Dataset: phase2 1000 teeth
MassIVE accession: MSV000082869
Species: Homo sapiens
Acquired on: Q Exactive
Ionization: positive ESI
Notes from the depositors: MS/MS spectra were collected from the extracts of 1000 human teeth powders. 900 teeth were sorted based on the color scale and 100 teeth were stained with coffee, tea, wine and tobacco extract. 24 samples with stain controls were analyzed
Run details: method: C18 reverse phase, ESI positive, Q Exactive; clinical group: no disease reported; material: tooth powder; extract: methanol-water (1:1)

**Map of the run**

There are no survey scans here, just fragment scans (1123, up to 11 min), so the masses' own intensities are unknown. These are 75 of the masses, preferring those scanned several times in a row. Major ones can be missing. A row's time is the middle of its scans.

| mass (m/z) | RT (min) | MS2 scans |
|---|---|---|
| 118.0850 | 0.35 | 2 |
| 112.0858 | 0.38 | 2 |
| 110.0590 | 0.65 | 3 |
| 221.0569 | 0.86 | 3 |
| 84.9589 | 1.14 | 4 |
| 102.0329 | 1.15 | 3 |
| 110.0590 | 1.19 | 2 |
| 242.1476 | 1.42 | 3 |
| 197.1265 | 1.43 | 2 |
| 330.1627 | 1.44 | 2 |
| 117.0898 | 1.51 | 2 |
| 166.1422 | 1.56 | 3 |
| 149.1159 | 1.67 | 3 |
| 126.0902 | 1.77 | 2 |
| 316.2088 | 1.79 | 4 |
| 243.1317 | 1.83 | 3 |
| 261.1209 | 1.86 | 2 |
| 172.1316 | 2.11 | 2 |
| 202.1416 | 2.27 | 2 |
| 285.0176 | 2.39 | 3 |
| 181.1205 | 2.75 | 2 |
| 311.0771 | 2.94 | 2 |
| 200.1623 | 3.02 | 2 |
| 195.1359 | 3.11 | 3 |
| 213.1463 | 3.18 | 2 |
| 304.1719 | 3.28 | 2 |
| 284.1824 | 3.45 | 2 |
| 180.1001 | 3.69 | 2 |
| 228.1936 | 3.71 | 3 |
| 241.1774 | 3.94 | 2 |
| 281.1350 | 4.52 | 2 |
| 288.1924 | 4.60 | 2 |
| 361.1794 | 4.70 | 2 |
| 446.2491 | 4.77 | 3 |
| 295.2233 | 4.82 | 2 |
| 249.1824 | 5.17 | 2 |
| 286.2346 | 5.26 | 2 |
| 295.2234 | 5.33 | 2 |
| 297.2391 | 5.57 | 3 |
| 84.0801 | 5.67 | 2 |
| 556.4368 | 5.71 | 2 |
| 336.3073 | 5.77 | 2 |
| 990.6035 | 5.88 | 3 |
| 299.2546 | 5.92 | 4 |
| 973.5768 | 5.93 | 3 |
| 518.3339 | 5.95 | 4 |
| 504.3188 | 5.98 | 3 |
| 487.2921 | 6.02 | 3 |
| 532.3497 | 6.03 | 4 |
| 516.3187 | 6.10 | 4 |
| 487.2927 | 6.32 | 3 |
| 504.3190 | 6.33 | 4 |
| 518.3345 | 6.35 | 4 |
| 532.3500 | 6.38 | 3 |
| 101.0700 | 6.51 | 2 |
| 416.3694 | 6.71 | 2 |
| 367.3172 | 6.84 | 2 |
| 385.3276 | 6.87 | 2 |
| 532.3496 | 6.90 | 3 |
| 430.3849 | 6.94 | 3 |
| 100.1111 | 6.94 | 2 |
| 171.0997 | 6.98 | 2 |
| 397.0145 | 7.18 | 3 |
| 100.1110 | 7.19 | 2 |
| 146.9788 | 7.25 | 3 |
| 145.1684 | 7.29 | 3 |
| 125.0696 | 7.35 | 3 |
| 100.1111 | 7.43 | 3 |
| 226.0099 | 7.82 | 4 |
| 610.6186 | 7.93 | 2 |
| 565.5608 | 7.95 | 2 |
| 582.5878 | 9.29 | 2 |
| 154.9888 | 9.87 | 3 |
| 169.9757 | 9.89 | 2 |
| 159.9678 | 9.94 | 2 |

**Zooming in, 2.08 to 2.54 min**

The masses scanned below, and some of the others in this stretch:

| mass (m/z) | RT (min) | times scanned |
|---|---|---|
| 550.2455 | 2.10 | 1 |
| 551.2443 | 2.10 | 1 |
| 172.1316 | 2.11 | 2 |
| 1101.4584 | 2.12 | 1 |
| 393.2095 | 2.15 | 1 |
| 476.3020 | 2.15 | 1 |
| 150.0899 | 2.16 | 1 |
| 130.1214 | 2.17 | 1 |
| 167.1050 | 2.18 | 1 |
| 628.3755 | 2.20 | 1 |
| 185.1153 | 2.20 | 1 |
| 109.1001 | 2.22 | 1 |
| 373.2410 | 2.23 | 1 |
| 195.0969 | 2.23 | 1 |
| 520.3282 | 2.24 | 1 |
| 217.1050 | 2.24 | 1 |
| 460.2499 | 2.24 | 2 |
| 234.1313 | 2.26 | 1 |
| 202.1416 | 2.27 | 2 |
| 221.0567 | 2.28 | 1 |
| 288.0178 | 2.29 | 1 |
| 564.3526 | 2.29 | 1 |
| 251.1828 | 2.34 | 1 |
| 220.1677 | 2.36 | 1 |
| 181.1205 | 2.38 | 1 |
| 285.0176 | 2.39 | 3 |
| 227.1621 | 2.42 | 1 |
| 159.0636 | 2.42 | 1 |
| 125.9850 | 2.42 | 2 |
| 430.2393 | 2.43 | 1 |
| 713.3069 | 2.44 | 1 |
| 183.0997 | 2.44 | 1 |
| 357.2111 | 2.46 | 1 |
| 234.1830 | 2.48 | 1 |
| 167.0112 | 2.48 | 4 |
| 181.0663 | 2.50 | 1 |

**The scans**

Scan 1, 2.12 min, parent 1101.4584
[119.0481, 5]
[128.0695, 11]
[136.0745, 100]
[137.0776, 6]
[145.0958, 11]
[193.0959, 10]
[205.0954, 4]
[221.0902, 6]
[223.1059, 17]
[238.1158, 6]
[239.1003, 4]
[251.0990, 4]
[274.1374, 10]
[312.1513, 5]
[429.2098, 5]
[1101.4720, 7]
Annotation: Low-mass fragments fit 145.0958 C6H13N2O2+, 136.0745 C8H10NO+, 128.0695 C6H10NO2+. Commonly read as 136.0745 (tyrosine immonium), though other structures fit.

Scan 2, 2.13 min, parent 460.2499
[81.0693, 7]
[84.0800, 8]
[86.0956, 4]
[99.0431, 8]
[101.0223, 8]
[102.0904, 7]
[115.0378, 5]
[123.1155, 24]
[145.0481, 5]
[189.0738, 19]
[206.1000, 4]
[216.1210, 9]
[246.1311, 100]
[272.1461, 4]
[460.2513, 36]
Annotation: Likely formula C22H37NO9 ([M+H]+, ion C22H38NO9+). Estimated probability 0.87.
Ranked candidates for C22H37NO9 [M+H]+:
- COC(=O)CCC(=O)OC1CC(C)(C)N(CCOC(=O)CCC(=O)OCCO)C(C)(C)C1 (in silico) 0.20
- not listed 0.80
Assigned peaks:
- 81.0693: C6H9+
- 84.0800: C5H10N+
- 99.0431: C5H7O2+
- 101.0223: C4H5O3+
- 102.0904: C5H12NO+
- 115.0378: C5H7O3+
- 123.1155: C9H15+
- 145.0481: C6H9O4+
- 189.0738: C8H13O5+
- 216.1210: C10H18NO4+
- 246.1311: C11H20NO5+
- 272.1461: C13H22NO5+
- 460.2513: C22H38NO9+ precursor

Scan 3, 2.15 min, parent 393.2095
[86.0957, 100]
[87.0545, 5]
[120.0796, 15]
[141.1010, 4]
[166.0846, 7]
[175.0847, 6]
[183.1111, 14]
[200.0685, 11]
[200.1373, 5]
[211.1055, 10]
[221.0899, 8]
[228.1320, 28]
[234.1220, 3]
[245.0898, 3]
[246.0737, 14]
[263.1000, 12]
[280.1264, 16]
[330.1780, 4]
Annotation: [M+H]+ of C19H28N4O5; a weak lead is Leu-Asn-Phe, CC(C)CC(N)C(=O)NC(CC(N)=O)C(=O)NC(Cc1ccccc1)C(=O)O or something close to it. Estimated probability 0.52. Likely class: Polypeptides.
Ranked candidates for C19H28N4O5 [M+H]+:
- Leu-Asn-Phe, CC(C)CC(N)C(=O)NC(CC(N)=O)C(=O)NC(Cc1ccccc1)C(=O)O 0.30
- Ile-Asn-Phe, CCC(C)C(N)C(=O)NC(CC(N)=O)C(=O)NC(Cc1ccccc1)C(=O)O 0.10
- not listed 0.60
Assigned peaks:
- 86.0957: C5H12N+
- 87.0545: C3H7N2O+
- 120.0796: C8H10N+
- 166.0846: C9H12NO2+
- 175.0847: C10H11N2O+
- 183.1111: C9H15N2O2+
- 200.0685: C12H10NO2+
- 200.1373: C9H18N3O2+
- 211.1055: C10H15N2O3+
- 221.0899: C11H13N2O3+
- 228.1320: C10H18N3O3+
- 246.0737: C13H12NO4+
- 263.1000: C13H15N2O4+
- 280.1264: C13H18N3O4+

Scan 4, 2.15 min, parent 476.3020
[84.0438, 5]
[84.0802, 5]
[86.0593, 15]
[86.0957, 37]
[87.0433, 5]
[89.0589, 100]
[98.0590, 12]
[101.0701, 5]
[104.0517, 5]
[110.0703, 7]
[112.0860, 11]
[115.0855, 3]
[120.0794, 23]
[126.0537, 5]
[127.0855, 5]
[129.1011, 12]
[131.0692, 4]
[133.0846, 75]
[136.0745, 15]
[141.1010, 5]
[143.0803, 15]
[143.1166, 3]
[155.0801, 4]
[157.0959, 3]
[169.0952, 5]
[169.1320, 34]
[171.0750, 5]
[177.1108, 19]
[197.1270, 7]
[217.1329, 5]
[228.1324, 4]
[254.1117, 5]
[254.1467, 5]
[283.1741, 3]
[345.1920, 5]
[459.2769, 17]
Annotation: Tentative composition C20H46NO11+. A better scan would help confirm this. Estimated probability 0.73.
Assigned peaks:
- 87.0433: C4H7O2+
- 89.0589: C4H9O2+
- 131.0692: C6H11O3+
- 133.0846: C6H13O3+
- 177.1108: C8H17O4+
- 459.2769: C20H43O11+ (loss of NH3)

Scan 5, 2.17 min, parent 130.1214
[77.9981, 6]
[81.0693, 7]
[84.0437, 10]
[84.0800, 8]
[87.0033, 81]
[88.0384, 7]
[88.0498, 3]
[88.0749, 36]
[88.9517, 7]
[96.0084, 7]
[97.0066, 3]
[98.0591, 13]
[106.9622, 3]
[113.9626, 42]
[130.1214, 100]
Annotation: Likely formula C7H15NO ([M+H]+, ion C7H16NO+).

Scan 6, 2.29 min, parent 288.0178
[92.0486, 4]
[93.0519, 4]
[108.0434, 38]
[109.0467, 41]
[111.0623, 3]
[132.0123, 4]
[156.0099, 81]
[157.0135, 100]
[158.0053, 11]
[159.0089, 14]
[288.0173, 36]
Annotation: Likely Cc1onc(NS(=O)(=O)c2ccc(N)cc2)c1Cl (C10H10ClN3O3S, [M+H]+). Estimated probability 0.73.
Ranked candidates for C10H10ClN3O3S [M+H]+:
- Cc1onc(NS(=O)(=O)c2ccc(N)cc2)c1Cl 0.73
- not listed 0.27
Assigned peaks:
- 92.0486: C6H6N+ (piece *c1ccc(N)cc1)
- 108.0434: C6H6NO+
- 156.0099: C6H6NO2S+ (piece *S(=O)(=O)c1ccc(N)cc1)
- 159.0089: C6H7O3S+
- 288.0173: C10H11ClN3O3S+ precursor

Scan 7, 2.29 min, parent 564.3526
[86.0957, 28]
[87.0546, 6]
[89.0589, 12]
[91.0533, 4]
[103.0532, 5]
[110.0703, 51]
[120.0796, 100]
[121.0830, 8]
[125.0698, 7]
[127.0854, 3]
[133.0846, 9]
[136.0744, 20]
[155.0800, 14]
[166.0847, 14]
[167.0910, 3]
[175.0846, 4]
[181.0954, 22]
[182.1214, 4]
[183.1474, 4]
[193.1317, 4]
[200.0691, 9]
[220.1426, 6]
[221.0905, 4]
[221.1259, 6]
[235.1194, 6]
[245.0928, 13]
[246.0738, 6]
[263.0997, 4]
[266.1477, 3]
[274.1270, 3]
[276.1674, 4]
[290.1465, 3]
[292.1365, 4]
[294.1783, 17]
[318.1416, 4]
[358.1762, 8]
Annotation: The ion is C24H54NO13+. Estimated probability 0.95. Likely class: Organooxygen compounds. A better scan would help confirm this.
Assigned peaks:
- 89.0589: C4H9O2+
- 103.0532: C8H7+
- 133.0846: C6H13O3+
- 166.0847: C9H12NO2+
- 200.0691: C12H10NO2+
- 245.0928: C18H13O+
- 246.0738: C13H12NO4+
- 292.1365: C12H22NO7+

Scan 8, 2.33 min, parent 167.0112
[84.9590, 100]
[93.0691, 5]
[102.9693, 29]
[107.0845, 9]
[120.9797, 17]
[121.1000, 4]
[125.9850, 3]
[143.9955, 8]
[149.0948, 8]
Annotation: Reads as inorganic or metal-containing ion. Estimated probability 0.80.

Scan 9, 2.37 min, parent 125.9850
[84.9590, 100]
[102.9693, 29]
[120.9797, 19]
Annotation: Likely calcium adduct ion: CaC3H4NO2+. Estimated probability 0.65.

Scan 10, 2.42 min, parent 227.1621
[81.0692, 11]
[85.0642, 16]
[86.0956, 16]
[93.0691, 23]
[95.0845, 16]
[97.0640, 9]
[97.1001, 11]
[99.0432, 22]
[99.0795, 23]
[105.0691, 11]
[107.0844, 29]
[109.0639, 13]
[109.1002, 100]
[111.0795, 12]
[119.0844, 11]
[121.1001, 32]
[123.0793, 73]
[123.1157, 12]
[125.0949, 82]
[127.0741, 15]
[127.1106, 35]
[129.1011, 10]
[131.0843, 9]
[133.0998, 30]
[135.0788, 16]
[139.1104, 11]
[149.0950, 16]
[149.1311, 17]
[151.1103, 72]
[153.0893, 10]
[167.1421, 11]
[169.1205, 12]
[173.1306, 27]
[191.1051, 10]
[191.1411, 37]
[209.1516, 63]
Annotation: Neutral losses: H2O to 209.1516, 2 H2O to 191.1411, 3 H2O to 173.1306, C2H4O2 to 167.1421. Low-mass fragments fit 169.1205 C10H17O2+, 151.1103 C10H15O+, 149.1311 C11H17+, 139.1104 C9H15O+, 127.1106 C8H15O+, 127.0741 C7H11O2+, 125.0949 C8H13O+, 123.1157 C9H15+, 123.0793 C8H11O+, 121.1001 C9H13+, 111.0795 C7H11O+, 109.1002 C8H13+, 109.0639 C7H9O+, 107.0844 C8H11+, 99.0795 C6H11O+, 99.0432 C5H7O2+, 97.1001 C7H13+, 97.0640 C6H9O+, 95.0845 C7H11+, 93.0691 C7H9+, 85.0642 C5H9O+, 81.0692 C6H9+.

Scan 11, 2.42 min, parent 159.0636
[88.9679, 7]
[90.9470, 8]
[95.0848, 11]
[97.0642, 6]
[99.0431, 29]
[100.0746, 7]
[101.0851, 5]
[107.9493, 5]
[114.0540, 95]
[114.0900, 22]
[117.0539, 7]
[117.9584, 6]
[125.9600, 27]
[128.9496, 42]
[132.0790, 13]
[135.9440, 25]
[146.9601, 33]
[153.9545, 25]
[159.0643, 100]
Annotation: Tentative composition C7H11O4+. A better scan would help confirm this.

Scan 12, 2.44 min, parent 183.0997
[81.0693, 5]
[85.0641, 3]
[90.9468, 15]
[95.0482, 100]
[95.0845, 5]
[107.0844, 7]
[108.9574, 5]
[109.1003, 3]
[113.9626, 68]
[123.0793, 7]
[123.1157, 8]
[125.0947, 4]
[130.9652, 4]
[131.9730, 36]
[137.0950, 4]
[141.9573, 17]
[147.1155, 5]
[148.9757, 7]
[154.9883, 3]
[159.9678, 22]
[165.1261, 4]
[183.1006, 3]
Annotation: Tentative composition C10H15O3+. May be an in-source fragment. Some main peaks are unassigned, so the spectrum may be mixed.

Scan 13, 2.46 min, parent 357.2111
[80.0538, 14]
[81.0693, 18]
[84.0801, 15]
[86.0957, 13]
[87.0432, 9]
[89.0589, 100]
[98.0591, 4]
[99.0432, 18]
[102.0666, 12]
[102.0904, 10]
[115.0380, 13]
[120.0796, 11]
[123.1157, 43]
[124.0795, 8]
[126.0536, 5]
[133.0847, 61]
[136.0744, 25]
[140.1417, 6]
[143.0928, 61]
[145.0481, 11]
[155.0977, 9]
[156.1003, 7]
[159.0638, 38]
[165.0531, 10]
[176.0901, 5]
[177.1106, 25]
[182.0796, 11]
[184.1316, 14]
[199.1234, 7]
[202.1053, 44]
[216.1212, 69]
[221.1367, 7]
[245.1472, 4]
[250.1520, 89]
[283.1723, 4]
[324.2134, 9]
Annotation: Low-mass fragments fit 156.1003 C8H14NO2+, 145.0481 C6H9O4+, 140.1417 C9H18N+, 136.0744 C8H10NO+, 133.0847 C6H13O3+, 126.0536 C6H8NO2+, 123.1157 C9H15+, 120.0796 C8H10N+, 115.0380 C5H7O3+, 102.0904 C5H12NO+, 99.0432 C5H7O2+, 89.0589 C4H9O2+, 87.0432 C4H7O2+, 86.0957 C5H12N+, 84.0801 C5H10N+, 81.0693 C6H9+. Commonly read as 136.0744 (tyrosine immonium), 133.0847 (polyethylene glycol unit), 89.0589 (polyethylene glycol unit), though other structures fit.

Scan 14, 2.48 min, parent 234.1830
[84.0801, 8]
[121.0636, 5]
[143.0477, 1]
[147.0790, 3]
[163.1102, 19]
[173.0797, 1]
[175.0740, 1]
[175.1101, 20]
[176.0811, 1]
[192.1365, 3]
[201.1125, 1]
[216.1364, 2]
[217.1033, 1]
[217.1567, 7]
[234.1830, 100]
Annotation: Likely formula C15H23NO ([M+H]+, ion C15H24NO+). Estimated probability 0.99.
Assigned peaks:
- 84.0801: C5H10N+
- 121.0636: C8H9O+
- 147.0790: C10H11O+ (loss of C5H13N)
- 163.1102: C11H15O+ (loss of C4H9N)
- 175.1101: C12H15O+ (loss of C3H9N)
- 192.1365: C12H18NO+ (loss of C3H6)
- 217.1567: C15H21O+ (loss of NH3)
- 234.1830: C15H24NO+ precursor

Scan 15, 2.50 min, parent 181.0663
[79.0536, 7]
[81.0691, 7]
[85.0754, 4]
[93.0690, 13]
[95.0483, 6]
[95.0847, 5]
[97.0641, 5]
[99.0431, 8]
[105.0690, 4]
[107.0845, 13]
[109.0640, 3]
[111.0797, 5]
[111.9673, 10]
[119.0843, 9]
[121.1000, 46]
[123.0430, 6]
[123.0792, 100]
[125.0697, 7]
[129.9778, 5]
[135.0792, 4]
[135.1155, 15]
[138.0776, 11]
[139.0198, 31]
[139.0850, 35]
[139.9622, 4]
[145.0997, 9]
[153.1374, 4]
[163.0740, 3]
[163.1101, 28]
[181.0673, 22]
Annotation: Tentative composition C10H13OS+. Estimated probability 0.61.
Assigned peaks:
- 79.0536: C6H7+
- 81.0691: C6H9+ (loss of C4H4OS)
- 93.0690: C7H9+ (loss of C3H4OS)
- 95.0483: C6H7O+ (loss of C4H6S)
- 95.0847: C7H11+ (loss of C3H2OS)
- 97.0641: C6H9O+ (loss of C4H4S)
- 105.0690: C8H9+ (loss of C2H4OS)
- 107.0845: C8H11+ (loss of C2H2OS)
- 111.0797: C7H11O+ (loss of C3H2S)
- 119.0843: C9H11+ (loss of CH2OS)
- 121.1000: C9H13+ (loss of COS)
- 123.0792: C8H11O+ (loss of C2H2S)
- 135.0792: C9H11O+ (loss of CH2S)
- 139.0198: C7H7OS+ (loss of C3H6)
- 181.0673: C10H13OS+ precursor

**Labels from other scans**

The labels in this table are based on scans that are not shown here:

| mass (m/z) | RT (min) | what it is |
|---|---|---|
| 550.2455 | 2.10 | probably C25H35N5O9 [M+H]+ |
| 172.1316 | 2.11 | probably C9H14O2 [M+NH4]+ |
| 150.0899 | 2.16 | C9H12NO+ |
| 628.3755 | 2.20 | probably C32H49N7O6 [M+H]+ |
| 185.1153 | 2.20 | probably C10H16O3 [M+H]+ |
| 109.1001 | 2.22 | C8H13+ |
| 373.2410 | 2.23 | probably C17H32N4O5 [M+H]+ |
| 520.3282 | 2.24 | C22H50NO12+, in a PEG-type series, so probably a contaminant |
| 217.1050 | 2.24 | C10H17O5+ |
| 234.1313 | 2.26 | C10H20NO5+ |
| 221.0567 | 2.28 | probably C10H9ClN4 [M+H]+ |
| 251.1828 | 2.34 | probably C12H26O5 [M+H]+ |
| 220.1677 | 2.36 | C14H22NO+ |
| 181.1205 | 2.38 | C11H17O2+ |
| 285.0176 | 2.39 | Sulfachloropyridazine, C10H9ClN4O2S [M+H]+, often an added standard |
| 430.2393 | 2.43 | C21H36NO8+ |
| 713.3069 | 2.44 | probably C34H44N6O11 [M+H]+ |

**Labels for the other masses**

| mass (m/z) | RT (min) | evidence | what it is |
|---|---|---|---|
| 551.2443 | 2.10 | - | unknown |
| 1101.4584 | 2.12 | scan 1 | unknown |
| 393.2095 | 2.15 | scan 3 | tentatively Leu-Asn-Phe or an isomer, C19H28N4O5 [M+H]+ |
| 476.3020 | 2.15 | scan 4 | tentatively C20H46NO11+, in a PEG-type series, so probably a contaminant |
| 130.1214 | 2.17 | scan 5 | probably C7H15NO [M+H]+ |
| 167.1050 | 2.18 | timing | probably [M+H-H2O]+ of the molecule that gives 185.1153 (C10H16O3) |
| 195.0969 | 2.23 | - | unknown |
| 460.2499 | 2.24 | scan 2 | probably C22H37NO9 [M+H]+ |
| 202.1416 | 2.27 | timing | probably [M+NH4]+ of the molecule that gives 185.1153 (C10H16O3) |
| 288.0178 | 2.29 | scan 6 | likely Cc1onc(NS(=O)(=O)c2ccc(N)cc2)c1Cl, C10H10ClN3O3S [M+H]+, often an added standard |
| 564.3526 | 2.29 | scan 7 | probably C24H54NO13+, in a PEG-type series, so probably a contaminant |
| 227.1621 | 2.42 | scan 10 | unknown |
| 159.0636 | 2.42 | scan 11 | tentatively C7H11O4+ |
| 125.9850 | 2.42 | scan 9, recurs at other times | probably a calcium adduct ion (perhaps background, or a peak's tail) |
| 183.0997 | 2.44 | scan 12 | tentatively C10H15O3+ (the spectrum may be mixed) |
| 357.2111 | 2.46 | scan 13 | unknown |
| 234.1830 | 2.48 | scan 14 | probably C15H23NO [M+H]+ |
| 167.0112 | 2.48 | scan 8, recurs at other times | probably an inorganic or metal-containing ion (perhaps background, or a peak's tail) |
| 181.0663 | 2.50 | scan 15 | tentatively C10H13OS+ |

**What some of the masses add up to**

- At 2.20 min, 3 masses probably come from one molecule, C10H16O3: 185.1153 [M+H]+, 202.1416 [M+NH4]+ and 167.1050 [M+H-H2O]+.